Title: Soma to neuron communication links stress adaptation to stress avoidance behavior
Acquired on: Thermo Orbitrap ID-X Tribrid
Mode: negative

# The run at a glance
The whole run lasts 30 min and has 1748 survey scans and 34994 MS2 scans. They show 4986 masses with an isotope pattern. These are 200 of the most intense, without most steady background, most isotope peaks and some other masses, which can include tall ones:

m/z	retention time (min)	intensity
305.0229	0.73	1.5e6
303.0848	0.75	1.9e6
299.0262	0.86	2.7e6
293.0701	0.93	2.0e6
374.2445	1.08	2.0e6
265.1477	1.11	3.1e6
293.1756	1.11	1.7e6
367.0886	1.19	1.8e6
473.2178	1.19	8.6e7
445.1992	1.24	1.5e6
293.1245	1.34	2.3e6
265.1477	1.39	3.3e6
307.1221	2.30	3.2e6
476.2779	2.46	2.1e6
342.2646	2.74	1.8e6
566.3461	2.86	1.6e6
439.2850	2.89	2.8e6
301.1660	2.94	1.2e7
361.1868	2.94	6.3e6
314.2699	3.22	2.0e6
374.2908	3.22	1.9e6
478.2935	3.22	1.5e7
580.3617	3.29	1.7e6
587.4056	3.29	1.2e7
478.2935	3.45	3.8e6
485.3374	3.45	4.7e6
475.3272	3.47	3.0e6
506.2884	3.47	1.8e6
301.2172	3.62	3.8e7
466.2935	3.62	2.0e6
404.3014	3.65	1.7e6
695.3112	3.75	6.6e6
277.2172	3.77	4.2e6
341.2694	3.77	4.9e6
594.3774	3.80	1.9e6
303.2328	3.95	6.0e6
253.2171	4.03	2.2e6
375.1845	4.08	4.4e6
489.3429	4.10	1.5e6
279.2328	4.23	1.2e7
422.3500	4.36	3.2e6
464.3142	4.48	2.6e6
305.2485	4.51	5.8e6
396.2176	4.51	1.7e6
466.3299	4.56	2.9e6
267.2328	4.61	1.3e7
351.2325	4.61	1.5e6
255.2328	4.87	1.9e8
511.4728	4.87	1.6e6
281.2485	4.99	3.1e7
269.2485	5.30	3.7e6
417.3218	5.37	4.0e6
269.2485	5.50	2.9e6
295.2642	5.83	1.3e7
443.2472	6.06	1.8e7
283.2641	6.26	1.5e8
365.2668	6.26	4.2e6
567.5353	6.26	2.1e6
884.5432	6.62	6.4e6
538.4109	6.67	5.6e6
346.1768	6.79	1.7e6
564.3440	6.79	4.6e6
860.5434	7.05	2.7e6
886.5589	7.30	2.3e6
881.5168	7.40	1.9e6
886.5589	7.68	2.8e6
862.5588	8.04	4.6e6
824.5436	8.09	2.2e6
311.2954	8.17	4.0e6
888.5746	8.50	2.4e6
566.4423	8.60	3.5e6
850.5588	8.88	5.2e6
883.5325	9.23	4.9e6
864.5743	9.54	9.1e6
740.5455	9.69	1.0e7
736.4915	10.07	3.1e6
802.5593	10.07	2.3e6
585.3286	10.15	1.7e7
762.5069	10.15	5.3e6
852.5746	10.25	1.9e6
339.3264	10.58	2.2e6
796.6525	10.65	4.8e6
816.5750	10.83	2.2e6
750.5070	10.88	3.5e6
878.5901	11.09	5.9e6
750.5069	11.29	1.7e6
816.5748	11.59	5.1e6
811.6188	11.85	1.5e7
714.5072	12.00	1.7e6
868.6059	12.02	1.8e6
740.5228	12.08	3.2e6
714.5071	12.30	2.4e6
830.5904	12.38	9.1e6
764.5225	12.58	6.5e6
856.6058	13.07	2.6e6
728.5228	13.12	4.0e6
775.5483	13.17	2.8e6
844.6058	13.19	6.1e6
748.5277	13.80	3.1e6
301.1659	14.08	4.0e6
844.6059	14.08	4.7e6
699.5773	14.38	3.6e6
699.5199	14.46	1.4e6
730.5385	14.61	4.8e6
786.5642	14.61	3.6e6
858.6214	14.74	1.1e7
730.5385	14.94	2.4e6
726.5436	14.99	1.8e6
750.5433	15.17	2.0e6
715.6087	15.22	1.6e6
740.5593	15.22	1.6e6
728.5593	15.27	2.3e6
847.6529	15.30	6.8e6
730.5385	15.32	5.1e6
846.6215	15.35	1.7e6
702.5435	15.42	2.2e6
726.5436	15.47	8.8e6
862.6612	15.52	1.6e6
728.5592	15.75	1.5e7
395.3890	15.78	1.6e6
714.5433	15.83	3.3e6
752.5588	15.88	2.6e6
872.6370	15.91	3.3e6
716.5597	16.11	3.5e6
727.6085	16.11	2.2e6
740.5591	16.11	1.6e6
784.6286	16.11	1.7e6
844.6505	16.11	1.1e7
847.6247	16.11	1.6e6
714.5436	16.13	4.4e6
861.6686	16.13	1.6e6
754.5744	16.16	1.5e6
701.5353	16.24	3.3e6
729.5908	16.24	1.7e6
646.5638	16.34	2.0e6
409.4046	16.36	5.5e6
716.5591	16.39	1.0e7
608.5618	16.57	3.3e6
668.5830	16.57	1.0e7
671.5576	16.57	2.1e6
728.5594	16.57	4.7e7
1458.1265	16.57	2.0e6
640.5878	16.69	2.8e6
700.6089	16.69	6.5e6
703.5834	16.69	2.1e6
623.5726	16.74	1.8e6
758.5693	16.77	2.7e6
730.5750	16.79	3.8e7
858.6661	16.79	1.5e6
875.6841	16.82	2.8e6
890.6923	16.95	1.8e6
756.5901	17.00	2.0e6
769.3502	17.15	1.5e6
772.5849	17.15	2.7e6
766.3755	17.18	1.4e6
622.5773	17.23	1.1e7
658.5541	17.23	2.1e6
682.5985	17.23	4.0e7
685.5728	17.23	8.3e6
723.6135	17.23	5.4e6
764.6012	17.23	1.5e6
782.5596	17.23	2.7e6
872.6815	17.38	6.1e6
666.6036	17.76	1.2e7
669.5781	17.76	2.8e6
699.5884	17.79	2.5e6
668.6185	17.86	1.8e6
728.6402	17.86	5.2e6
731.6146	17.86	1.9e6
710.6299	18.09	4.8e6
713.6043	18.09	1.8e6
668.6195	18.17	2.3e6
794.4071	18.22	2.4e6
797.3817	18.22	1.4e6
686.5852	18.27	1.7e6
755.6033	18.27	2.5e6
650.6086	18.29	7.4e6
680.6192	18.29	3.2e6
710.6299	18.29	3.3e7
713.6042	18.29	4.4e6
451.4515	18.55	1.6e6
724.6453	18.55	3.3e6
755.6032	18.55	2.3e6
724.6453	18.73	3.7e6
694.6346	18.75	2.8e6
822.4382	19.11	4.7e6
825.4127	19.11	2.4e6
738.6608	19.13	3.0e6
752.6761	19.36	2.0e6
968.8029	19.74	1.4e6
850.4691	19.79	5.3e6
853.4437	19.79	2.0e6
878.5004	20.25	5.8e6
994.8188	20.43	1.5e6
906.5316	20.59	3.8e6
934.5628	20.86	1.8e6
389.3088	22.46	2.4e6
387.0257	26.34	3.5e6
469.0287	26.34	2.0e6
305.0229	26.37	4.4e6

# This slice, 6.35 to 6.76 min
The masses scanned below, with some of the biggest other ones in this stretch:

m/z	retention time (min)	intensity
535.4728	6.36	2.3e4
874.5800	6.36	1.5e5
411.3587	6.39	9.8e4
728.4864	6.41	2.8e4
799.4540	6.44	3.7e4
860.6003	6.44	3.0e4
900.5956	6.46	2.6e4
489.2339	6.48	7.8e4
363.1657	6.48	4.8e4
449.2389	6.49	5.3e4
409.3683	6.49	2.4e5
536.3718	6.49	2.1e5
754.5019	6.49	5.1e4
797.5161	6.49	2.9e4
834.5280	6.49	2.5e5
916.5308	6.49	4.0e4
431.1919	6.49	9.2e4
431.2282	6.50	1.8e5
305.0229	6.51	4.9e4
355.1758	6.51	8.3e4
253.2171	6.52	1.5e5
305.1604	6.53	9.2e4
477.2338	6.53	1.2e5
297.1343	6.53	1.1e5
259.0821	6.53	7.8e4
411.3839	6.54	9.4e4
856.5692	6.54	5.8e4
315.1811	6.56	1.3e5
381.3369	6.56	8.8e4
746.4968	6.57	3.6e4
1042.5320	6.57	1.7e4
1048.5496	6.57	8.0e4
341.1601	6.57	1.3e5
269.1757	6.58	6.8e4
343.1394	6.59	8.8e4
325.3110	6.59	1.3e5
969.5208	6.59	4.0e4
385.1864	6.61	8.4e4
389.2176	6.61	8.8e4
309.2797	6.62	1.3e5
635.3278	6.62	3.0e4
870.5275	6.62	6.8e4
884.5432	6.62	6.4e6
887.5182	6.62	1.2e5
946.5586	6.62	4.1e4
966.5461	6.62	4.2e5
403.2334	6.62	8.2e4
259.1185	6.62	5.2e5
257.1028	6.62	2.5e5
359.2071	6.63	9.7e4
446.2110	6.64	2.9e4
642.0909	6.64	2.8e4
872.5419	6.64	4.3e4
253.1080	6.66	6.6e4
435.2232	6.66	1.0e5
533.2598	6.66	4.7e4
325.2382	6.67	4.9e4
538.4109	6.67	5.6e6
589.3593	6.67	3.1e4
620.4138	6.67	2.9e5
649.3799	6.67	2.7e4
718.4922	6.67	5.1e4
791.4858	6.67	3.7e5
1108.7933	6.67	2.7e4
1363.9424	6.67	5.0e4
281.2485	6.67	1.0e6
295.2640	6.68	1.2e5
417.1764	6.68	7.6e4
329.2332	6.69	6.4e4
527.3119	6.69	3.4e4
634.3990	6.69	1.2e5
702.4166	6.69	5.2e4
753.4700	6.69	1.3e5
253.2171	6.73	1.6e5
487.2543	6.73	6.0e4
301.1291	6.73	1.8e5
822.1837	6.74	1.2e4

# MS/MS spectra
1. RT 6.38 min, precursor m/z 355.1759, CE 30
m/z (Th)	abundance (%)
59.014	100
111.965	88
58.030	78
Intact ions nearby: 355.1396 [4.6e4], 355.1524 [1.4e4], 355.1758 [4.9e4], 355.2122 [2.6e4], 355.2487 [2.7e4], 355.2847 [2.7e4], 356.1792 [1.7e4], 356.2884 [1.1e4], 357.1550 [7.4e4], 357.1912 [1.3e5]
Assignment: Best ion formula, uncertain: C18H27O7-. A better scan would help confirm this. The spectrum may be mixed.

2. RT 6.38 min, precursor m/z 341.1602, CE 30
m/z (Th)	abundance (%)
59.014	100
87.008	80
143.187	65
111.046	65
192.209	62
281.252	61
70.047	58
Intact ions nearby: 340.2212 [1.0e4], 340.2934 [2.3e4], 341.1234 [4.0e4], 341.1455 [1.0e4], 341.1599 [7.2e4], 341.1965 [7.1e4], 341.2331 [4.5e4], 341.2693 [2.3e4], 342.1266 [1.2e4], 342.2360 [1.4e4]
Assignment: Best ion formula, uncertain: C17H25O7-. The spectrum may be mixed.

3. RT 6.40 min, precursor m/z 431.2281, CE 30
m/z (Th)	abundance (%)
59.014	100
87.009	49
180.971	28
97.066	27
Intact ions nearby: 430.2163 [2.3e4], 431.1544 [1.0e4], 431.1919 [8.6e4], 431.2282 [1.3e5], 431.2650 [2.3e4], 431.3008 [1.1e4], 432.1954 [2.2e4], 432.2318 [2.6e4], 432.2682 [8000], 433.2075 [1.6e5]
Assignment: Fragments: 97.066 C6H9O-, 87.009 C3H3O3-, 59.014 C2H3O2-. Best ion formula, uncertain: C21H35O9-. The spectrum may be mixed.

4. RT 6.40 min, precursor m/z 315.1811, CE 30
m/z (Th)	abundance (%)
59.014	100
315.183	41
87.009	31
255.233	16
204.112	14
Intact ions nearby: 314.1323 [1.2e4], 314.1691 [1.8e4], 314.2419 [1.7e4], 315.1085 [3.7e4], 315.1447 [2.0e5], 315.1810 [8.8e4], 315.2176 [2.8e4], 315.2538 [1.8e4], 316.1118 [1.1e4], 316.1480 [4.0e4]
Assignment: Fragments: 87.009 C3H3O3-, 59.014 C2H3O2-. Best ion formula, uncertain: C16H27O6-. The spectrum may be mixed.

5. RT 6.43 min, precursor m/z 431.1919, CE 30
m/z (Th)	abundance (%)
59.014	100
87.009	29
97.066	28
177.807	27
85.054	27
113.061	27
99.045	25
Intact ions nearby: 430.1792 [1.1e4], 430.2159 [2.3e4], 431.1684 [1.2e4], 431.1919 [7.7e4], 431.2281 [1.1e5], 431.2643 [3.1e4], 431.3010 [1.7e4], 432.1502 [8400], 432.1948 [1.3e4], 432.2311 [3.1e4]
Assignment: Assigned ions: 113.061 C6H9O2-, 97.066 C6H9O-, 87.009 C3H3O3-, 59.014 C2H3O2-. Best ion formula, uncertain: C20H31O10-. The spectrum may be mixed.

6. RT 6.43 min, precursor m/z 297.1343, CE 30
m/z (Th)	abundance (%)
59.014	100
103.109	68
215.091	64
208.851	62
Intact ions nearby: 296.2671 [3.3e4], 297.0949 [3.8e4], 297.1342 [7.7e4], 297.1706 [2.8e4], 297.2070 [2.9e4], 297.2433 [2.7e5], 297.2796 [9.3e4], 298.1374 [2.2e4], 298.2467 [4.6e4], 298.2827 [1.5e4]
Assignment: Best ion formula, uncertain: C15H21O6-. A better scan would help confirm this. The spectrum may be mixed.

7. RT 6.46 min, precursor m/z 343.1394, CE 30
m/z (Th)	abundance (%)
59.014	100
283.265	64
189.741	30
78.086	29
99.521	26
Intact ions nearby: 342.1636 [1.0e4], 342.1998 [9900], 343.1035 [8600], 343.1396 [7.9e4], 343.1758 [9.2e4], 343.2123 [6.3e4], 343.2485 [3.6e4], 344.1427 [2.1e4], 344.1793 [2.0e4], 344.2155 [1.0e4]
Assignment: Best ion formula, uncertain: C16H23O8-. Some main peaks are unassigned, so the spectrum may be mixed. The spectrum may be mixed.

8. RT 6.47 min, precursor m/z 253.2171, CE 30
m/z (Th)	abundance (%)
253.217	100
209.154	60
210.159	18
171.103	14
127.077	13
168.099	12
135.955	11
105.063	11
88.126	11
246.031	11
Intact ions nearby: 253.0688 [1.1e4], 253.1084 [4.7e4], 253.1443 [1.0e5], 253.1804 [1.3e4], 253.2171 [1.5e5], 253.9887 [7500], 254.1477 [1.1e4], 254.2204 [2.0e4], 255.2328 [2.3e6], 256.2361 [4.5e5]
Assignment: Assigned product ions: 209.154 C13H21O2-, 127.077 C7H11O2-. Likely formula C16H30O2 ([M-H]-, ion C16H29O2-). The spectrum may be mixed.

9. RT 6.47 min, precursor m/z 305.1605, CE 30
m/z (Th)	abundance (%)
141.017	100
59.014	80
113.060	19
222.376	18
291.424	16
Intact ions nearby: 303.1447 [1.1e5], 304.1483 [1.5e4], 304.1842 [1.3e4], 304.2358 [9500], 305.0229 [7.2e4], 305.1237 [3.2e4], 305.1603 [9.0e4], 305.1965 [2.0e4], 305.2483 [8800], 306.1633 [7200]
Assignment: Best ion formula, uncertain: C14H25O7-. A better scan would help confirm this. Some main peaks are unassigned, so the spectrum may be mixed. The spectrum may be mixed.

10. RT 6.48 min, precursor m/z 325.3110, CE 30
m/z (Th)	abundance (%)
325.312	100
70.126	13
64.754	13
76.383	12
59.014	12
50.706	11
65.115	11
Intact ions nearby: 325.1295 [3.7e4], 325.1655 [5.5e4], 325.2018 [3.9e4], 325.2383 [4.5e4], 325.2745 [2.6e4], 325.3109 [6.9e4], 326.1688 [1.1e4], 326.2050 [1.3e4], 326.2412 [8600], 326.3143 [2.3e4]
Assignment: Best ion formula, uncertain: C21H41O2-. A better scan would help confirm this. The spectrum may be mixed.

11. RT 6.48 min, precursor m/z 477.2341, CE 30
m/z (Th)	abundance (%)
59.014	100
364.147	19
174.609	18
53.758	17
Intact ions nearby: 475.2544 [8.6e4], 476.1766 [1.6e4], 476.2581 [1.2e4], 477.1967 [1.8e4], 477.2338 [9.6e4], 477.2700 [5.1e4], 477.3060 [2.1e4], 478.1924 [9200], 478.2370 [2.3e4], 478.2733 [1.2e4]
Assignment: Composition C22H37O11-; not identified further. A better scan would help confirm this.

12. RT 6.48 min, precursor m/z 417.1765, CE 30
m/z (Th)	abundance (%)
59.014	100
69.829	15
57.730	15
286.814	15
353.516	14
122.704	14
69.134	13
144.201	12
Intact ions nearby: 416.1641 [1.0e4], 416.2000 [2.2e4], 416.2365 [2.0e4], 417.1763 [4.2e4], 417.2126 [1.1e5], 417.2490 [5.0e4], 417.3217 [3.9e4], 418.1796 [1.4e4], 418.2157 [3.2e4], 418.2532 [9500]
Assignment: Composition C19H29O10-; not identified further. A better scan would help confirm this. The spectrum may be mixed.

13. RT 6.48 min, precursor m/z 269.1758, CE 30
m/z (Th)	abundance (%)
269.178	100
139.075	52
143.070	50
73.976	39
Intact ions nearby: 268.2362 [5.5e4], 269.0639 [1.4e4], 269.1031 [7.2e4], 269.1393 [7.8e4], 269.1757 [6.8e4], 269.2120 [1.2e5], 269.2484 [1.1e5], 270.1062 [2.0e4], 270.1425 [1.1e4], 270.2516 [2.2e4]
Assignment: Best ion formula, uncertain: C15H25O4-. A better scan would help confirm this. The spectrum may be mixed.

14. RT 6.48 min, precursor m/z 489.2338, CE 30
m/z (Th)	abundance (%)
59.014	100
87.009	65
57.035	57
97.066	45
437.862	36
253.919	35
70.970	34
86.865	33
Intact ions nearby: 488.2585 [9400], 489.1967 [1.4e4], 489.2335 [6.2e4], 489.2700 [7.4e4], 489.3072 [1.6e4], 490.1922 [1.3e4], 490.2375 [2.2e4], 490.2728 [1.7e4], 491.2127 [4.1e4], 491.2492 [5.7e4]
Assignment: Best ion formula, uncertain: C23H37O11-. A better scan would help confirm this. The spectrum may be mixed.

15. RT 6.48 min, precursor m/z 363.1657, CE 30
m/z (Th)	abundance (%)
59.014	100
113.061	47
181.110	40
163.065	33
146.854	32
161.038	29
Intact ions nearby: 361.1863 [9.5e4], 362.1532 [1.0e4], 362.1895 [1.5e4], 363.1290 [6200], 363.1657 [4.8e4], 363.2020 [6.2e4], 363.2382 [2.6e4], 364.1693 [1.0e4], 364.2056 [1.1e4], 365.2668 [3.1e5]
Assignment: Best ion formula, uncertain: C16H27O9-. A better scan would help confirm this. The spectrum may be mixed.

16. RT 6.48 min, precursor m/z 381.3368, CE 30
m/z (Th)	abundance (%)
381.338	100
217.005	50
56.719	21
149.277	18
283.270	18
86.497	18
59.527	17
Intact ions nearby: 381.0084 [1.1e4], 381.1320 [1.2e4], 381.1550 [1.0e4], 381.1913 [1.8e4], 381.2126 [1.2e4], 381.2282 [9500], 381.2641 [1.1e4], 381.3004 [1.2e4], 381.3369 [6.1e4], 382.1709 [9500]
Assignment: Best ion formula, uncertain: C24H45O3-. A better scan would help confirm this. Some main peaks are unassigned, so the spectrum may be mixed. The spectrum may be mixed.

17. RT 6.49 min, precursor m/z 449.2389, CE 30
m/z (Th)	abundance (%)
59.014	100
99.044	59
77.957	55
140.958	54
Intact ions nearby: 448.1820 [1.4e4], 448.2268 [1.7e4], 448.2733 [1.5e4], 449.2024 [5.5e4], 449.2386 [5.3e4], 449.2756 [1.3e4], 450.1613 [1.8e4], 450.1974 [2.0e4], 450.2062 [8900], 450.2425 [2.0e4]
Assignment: Composition C21H37O10-; not identified further. This ion alone may not settle the call.

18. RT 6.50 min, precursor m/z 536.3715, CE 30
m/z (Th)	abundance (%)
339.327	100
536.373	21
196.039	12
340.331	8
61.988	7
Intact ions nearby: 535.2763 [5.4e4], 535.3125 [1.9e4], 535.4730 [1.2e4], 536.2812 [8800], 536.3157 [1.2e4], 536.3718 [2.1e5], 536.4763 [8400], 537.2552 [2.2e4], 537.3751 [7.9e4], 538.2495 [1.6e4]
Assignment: Tentatively the lipid LPE 22:0 (C27H56NO7P, [M-H]-).

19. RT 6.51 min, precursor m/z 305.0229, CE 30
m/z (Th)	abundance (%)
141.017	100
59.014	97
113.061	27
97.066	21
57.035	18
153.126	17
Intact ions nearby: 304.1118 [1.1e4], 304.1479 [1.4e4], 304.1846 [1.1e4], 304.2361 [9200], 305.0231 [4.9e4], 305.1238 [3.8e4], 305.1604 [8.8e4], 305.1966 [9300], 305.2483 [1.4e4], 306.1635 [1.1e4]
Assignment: Reads as salt cluster ion (C8H12O8Na3-). The spectrum may be mixed.

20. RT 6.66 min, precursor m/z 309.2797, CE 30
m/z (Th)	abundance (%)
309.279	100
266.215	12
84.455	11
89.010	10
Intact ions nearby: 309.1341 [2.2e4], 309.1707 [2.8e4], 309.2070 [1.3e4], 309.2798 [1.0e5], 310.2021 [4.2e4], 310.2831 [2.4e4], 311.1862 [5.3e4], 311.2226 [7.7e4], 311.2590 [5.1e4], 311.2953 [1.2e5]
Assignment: Best ion formula, uncertain: C20H37O2-. A better scan would help confirm this.

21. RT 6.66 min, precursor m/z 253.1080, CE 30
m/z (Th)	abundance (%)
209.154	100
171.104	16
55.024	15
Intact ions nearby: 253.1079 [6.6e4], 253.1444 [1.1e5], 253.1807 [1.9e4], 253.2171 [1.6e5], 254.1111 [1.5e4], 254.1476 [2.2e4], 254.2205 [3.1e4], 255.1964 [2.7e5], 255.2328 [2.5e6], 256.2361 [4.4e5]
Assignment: Best ion formula, uncertain: C13H17O5-. This ion alone may not settle the call. The spectrum may be mixed.

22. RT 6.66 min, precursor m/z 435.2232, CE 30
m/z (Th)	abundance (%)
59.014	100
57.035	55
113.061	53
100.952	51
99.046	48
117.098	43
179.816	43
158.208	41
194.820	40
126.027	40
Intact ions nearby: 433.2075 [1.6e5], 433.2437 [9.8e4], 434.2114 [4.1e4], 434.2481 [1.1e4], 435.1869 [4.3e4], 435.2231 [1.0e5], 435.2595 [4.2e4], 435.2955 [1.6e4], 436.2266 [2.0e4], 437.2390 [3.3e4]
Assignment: Best ion formula, uncertain: C20H35O10-. A better scan would help confirm this. Some main peaks are unassigned, so the spectrum may be mixed.

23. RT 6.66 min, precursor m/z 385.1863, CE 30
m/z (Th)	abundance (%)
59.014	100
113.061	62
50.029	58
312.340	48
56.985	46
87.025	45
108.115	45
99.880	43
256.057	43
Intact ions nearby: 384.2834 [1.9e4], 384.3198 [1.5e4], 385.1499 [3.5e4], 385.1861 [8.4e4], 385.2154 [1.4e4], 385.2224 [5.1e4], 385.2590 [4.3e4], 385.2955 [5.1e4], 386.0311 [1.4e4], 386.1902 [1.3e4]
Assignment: Composition C19H29O8-; not identified further. A better scan would help confirm this. The spectrum may be mixed.

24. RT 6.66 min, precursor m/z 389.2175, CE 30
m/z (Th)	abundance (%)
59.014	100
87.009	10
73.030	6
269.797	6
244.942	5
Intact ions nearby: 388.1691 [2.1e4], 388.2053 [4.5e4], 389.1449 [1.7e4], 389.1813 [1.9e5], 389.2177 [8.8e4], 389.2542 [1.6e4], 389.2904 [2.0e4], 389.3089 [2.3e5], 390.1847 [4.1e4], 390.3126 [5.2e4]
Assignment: Fragment formulas: 87.009 C3H3O3-, 73.030 C3H5O2-, 59.014 C2H3O2-. Composition C19H33O8-; not identified further.

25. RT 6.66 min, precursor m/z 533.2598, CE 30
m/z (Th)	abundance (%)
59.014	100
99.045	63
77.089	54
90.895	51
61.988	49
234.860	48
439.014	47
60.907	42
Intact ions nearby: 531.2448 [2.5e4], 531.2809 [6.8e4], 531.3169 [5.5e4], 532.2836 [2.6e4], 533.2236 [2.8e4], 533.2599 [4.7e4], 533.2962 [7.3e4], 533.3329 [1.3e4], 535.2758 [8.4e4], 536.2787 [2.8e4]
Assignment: Best ion formula, uncertain: C25H41O12-. This ion alone may not settle the call. Some main peaks are unassigned, so the spectrum may be mixed. The spectrum may be mixed.

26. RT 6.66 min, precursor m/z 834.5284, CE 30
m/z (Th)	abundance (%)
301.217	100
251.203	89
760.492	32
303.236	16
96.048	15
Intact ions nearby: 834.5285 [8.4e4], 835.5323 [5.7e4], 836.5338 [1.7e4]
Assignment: Assigned ions: 760.492 C43H71NO8P-, 301.217 C20H29O2-. [M+CH3COO]- of PC 16:2_20:5, C44H74NO8P (rule-based lipid annotation).

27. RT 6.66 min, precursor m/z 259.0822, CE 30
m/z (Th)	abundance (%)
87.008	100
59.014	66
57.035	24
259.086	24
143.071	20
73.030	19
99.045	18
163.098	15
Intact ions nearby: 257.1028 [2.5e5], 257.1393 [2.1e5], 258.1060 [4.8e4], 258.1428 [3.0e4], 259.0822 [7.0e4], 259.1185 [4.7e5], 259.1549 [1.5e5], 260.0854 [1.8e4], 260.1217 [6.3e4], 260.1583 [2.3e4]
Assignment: Peaks explained: 87.008 C3H3O3-, 59.014 C2H3O2-, 57.035 C3H5O-. Composition C11H15O7-; not identified further.

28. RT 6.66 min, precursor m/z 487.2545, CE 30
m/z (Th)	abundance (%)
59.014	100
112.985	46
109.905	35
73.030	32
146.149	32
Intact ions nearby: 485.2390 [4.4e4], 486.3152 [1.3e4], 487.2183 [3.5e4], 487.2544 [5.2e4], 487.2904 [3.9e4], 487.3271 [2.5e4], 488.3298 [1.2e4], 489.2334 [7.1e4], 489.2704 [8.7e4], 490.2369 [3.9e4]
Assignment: Composition C24H39O10-; not identified further. A better scan would help confirm this. The spectrum may be mixed.

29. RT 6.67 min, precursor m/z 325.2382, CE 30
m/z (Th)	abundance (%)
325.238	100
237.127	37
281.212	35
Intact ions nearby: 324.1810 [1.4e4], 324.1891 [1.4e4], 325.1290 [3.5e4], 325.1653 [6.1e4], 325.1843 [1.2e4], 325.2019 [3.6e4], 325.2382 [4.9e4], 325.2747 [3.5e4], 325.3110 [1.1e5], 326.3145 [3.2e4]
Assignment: Composition C19H33O4-; not identified further. A better scan would help confirm this. The spectrum may be mixed.

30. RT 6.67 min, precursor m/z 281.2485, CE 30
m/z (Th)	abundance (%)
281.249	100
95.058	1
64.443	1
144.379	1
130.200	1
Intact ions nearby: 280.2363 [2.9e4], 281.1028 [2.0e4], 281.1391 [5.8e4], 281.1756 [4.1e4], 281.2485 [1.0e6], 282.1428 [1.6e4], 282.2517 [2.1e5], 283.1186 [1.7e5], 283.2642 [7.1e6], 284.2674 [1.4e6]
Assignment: Composition C18H33O2-; not identified further. A better scan would help confirm this.

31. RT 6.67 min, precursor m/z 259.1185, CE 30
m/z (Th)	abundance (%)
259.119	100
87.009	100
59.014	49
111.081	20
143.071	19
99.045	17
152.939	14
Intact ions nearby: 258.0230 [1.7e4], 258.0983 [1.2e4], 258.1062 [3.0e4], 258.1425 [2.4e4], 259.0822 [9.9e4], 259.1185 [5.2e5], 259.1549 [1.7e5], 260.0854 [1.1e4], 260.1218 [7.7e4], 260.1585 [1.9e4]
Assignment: Fragment formulas: 143.071 C7H11O3-, 111.081 C7H11O-, 99.045 C5H7O2-, 87.009 C3H3O3-, 59.014 C2H3O2-. Composition C12H19O6-; not identified further.

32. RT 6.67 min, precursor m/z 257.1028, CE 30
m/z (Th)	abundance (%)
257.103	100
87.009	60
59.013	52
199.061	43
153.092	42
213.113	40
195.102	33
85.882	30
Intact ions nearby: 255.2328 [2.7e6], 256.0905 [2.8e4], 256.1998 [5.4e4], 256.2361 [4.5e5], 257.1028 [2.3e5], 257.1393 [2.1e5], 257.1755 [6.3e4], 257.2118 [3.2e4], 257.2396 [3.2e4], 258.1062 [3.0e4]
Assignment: Peaks explained: 199.061 C9H11O5-, 153.092 C9H13O2-, 87.009 C3H3O3-, 59.013 C2H3O2-. Composition C12H17O6-; not identified further.

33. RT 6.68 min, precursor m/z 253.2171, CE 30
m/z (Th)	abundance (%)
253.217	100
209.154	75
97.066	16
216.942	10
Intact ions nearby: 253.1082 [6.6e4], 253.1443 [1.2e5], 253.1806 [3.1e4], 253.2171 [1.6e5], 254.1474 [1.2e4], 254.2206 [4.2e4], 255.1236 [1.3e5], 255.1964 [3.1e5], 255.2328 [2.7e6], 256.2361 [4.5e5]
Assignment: Fragment formulas: 209.154 C13H21O2-, 97.066 C6H9O-. Composition C16H29O2-; not identified further. Possibly formed in the source.

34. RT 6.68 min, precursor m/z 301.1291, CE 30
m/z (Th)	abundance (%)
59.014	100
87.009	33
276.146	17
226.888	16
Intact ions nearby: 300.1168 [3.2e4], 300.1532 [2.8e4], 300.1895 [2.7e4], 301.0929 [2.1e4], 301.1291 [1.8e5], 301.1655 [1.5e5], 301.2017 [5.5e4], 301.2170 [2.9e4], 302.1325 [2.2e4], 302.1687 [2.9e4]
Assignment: Assigned ions: 87.009 C3H3O3-, 59.014 C2H3O2-. Best ion formula, uncertain: C14H21O7-. The spectrum may be mixed.

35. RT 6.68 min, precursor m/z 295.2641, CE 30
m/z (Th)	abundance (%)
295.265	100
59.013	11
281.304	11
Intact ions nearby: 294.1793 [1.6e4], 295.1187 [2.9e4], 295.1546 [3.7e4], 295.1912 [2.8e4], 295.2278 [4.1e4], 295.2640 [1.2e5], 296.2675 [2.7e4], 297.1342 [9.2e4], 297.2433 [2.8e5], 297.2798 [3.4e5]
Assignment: Composition C19H35O2-; not identified further. This ion alone may not settle the call.

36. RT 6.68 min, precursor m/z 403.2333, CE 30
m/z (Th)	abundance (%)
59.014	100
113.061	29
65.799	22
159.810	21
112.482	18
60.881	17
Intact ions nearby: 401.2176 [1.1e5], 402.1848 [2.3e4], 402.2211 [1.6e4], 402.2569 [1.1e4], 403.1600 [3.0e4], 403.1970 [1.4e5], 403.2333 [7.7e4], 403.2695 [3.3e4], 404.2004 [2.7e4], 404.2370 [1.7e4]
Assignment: Fragment formulas: 113.061 C6H9O2-, 59.014 C2H3O2-. Composition C20H35O8-; not identified further. The spectrum may be mixed.

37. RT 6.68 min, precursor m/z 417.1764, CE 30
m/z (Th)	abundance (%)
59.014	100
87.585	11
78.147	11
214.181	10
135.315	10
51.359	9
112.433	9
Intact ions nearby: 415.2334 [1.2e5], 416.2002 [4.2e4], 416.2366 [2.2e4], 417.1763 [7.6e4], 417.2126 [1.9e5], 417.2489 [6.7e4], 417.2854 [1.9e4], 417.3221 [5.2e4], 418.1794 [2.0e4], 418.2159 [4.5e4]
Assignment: Composition C19H29O10-; not identified further. A better scan would help confirm this. The spectrum may be mixed.

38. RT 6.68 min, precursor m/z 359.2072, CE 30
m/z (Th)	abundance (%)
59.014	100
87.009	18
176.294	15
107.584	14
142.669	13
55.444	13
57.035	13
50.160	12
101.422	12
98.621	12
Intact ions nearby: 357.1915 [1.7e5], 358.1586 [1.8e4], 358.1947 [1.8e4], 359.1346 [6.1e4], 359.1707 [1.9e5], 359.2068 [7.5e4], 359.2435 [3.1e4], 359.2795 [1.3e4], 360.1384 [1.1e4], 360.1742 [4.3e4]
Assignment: Assigned product ions: 87.009 C3H3O3-, 59.014 C2H3O2-, 57.035 C3H5O-. Composition C18H31O7-; not identified further. The spectrum may be mixed.

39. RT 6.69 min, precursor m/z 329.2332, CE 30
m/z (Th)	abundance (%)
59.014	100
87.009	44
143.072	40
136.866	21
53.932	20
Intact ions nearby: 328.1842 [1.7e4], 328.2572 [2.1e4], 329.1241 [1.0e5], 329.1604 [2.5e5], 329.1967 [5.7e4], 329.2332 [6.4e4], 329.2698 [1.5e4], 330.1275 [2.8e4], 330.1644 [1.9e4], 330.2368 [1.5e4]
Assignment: Fragments: 143.072 C7H11O3-, 87.009 C3H3O3-, 59.014 C2H3O2-. Best ion formula, uncertain: C18H33O5-. The spectrum may be mixed.

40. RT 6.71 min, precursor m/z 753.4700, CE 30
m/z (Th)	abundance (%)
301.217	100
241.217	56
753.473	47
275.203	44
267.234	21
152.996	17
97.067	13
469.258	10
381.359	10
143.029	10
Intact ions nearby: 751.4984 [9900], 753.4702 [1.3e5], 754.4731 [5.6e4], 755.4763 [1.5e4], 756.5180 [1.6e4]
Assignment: Fragments: 469.258 C21H42O9P-, 301.217 C20H29O2-, 267.234 C17H31O2-, 241.217 C15H29O2-, 152.996 C3H6O5P-, 97.067 C6H9O-. Lipid: PG 35:5 (C41H71O10P, [M-H]-).

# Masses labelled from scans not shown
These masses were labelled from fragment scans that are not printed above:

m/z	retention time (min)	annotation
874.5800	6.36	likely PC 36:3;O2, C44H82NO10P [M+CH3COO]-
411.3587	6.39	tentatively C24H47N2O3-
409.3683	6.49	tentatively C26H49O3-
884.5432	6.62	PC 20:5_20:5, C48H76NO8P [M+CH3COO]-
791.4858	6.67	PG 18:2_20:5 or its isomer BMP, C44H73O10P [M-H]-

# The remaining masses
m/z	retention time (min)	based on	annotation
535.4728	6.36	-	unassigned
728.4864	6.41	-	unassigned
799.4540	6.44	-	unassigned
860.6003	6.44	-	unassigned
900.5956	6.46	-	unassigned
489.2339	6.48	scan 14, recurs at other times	tentatively C23H37O11- (the spectrum may be mixed) (perhaps background, or a peak's tail)
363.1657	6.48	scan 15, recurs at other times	tentatively C16H27O9- (the spectrum may be mixed) (perhaps background, or a peak's tail)
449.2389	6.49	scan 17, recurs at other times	probably C21H37O10- (perhaps background, or a peak's tail)
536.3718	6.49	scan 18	tentatively LPE 22:0, C27H56NO7P [M-H]-
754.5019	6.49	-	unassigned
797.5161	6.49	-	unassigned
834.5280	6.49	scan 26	PC 16:2_20:5, C44H74NO8P [M+CH3COO]-
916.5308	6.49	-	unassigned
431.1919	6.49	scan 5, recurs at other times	tentatively C20H31O10- (the spectrum may be mixed) (perhaps background, or a peak's tail)
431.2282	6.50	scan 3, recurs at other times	tentatively C21H35O9- (the spectrum may be mixed) (perhaps background, or a peak's tail)
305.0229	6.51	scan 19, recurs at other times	probably a salt cluster ion (perhaps background, or a peak's tail)
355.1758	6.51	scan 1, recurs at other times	tentatively C18H27O7- (the spectrum may be mixed) (perhaps background, or a peak's tail)
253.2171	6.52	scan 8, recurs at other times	probably C16H30O2 [M-H]- (the spectrum may be mixed) (perhaps background, or a peak's tail)
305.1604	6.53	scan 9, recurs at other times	tentatively C14H25O7- (the spectrum may be mixed) (perhaps background, or a peak's tail)
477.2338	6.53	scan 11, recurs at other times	probably C22H37O11- (perhaps background, or a peak's tail)
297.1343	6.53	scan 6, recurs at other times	tentatively C15H21O6- (the spectrum may be mixed) (perhaps background, or a peak's tail)
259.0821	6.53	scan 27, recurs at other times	C11H15O7- (perhaps background, or a peak's tail)
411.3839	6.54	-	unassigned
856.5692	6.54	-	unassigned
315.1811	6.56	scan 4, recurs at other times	tentatively C16H27O6- (the spectrum may be mixed) (perhaps background, or a peak's tail)
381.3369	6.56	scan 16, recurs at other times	tentatively C24H45O3- (the spectrum may be mixed) (perhaps background, or a peak's tail)
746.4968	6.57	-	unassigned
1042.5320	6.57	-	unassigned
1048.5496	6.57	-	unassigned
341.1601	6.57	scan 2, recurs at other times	tentatively C17H25O7- (the spectrum may be mixed) (perhaps background, or a peak's tail)
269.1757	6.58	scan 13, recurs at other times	tentatively C15H25O4- (the spectrum may be mixed) (perhaps background, or a peak's tail)
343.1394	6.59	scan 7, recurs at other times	tentatively C16H23O8- (the spectrum may be mixed) (perhaps background, or a peak's tail)
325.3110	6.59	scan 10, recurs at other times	tentatively C21H41O2- (the spectrum may be mixed) (perhaps background, or a peak's tail)
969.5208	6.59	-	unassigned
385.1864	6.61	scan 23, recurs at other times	probably C19H29O8- (the spectrum may be mixed) (perhaps background, or a peak's tail)
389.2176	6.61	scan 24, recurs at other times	C19H33O8- (perhaps background, or a peak's tail)
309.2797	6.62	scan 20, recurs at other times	tentatively C20H37O2- (perhaps background, or a peak's tail)
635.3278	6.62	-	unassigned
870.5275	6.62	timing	probably [M+HCOO]- of the molecule that gives 884.5432 (PC 20:5_20:5)
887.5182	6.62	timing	probably [M+NO3]- of the molecule that gives 884.5432 (PC 20:5_20:5)
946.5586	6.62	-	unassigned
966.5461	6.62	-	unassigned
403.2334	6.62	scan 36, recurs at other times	C20H35O8- (the spectrum may be mixed) (perhaps background, or a peak's tail)
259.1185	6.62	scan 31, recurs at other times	C12H19O6- (perhaps background, or a peak's tail)
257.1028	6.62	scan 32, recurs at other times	C12H17O6- (perhaps background, or a peak's tail)
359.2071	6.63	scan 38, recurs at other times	C18H31O7- (the spectrum may be mixed) (perhaps background, or a peak's tail)
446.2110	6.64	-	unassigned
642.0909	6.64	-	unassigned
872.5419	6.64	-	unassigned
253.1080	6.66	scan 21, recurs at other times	tentatively C13H17O5- (the spectrum may be mixed) (perhaps background, or a peak's tail)
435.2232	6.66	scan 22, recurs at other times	tentatively C20H35O10- (the spectrum may be mixed) (perhaps background, or a peak's tail)
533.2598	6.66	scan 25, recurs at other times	tentatively C25H41O12- (the spectrum may be mixed) (perhaps background, or a peak's tail)
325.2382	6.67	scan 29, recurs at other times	probably C19H33O4- (the spectrum may be mixed) (perhaps background, or a peak's tail)
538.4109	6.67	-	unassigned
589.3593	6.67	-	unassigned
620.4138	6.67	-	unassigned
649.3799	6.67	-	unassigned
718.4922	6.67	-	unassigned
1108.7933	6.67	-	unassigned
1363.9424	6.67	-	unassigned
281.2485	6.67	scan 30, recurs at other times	probably C18H33O2- (perhaps background, or a peak's tail)
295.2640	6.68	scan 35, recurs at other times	probably C19H35O2- (perhaps background, or a peak's tail)
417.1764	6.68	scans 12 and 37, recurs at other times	probably C19H29O10- (the spectrum may be mixed) (perhaps background, or a peak's tail)
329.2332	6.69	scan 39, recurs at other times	tentatively C18H33O5- (the spectrum may be mixed) (perhaps background, or a peak's tail)
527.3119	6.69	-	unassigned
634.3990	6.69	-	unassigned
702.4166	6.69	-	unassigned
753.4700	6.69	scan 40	PG 35:5 or its isomer BMP, C41H71O10P [M-H]-
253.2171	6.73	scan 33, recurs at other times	C16H29O2- (perhaps background, or a peak's tail)
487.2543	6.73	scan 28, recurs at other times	probably C24H39O10- (the spectrum may be mixed) (perhaps background, or a peak's tail)
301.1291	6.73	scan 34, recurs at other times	tentatively C14H21O7- (the spectrum may be mixed) (perhaps background, or a peak's tail)
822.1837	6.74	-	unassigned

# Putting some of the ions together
- At 6.62 min, 3 masses probably come from one molecule, PC 20:5_20:5 (C48H76NO8P): 884.5432 [M+CH3COO]-, 870.5275 [M+HCOO]- and 887.5182 [M+NO3]-.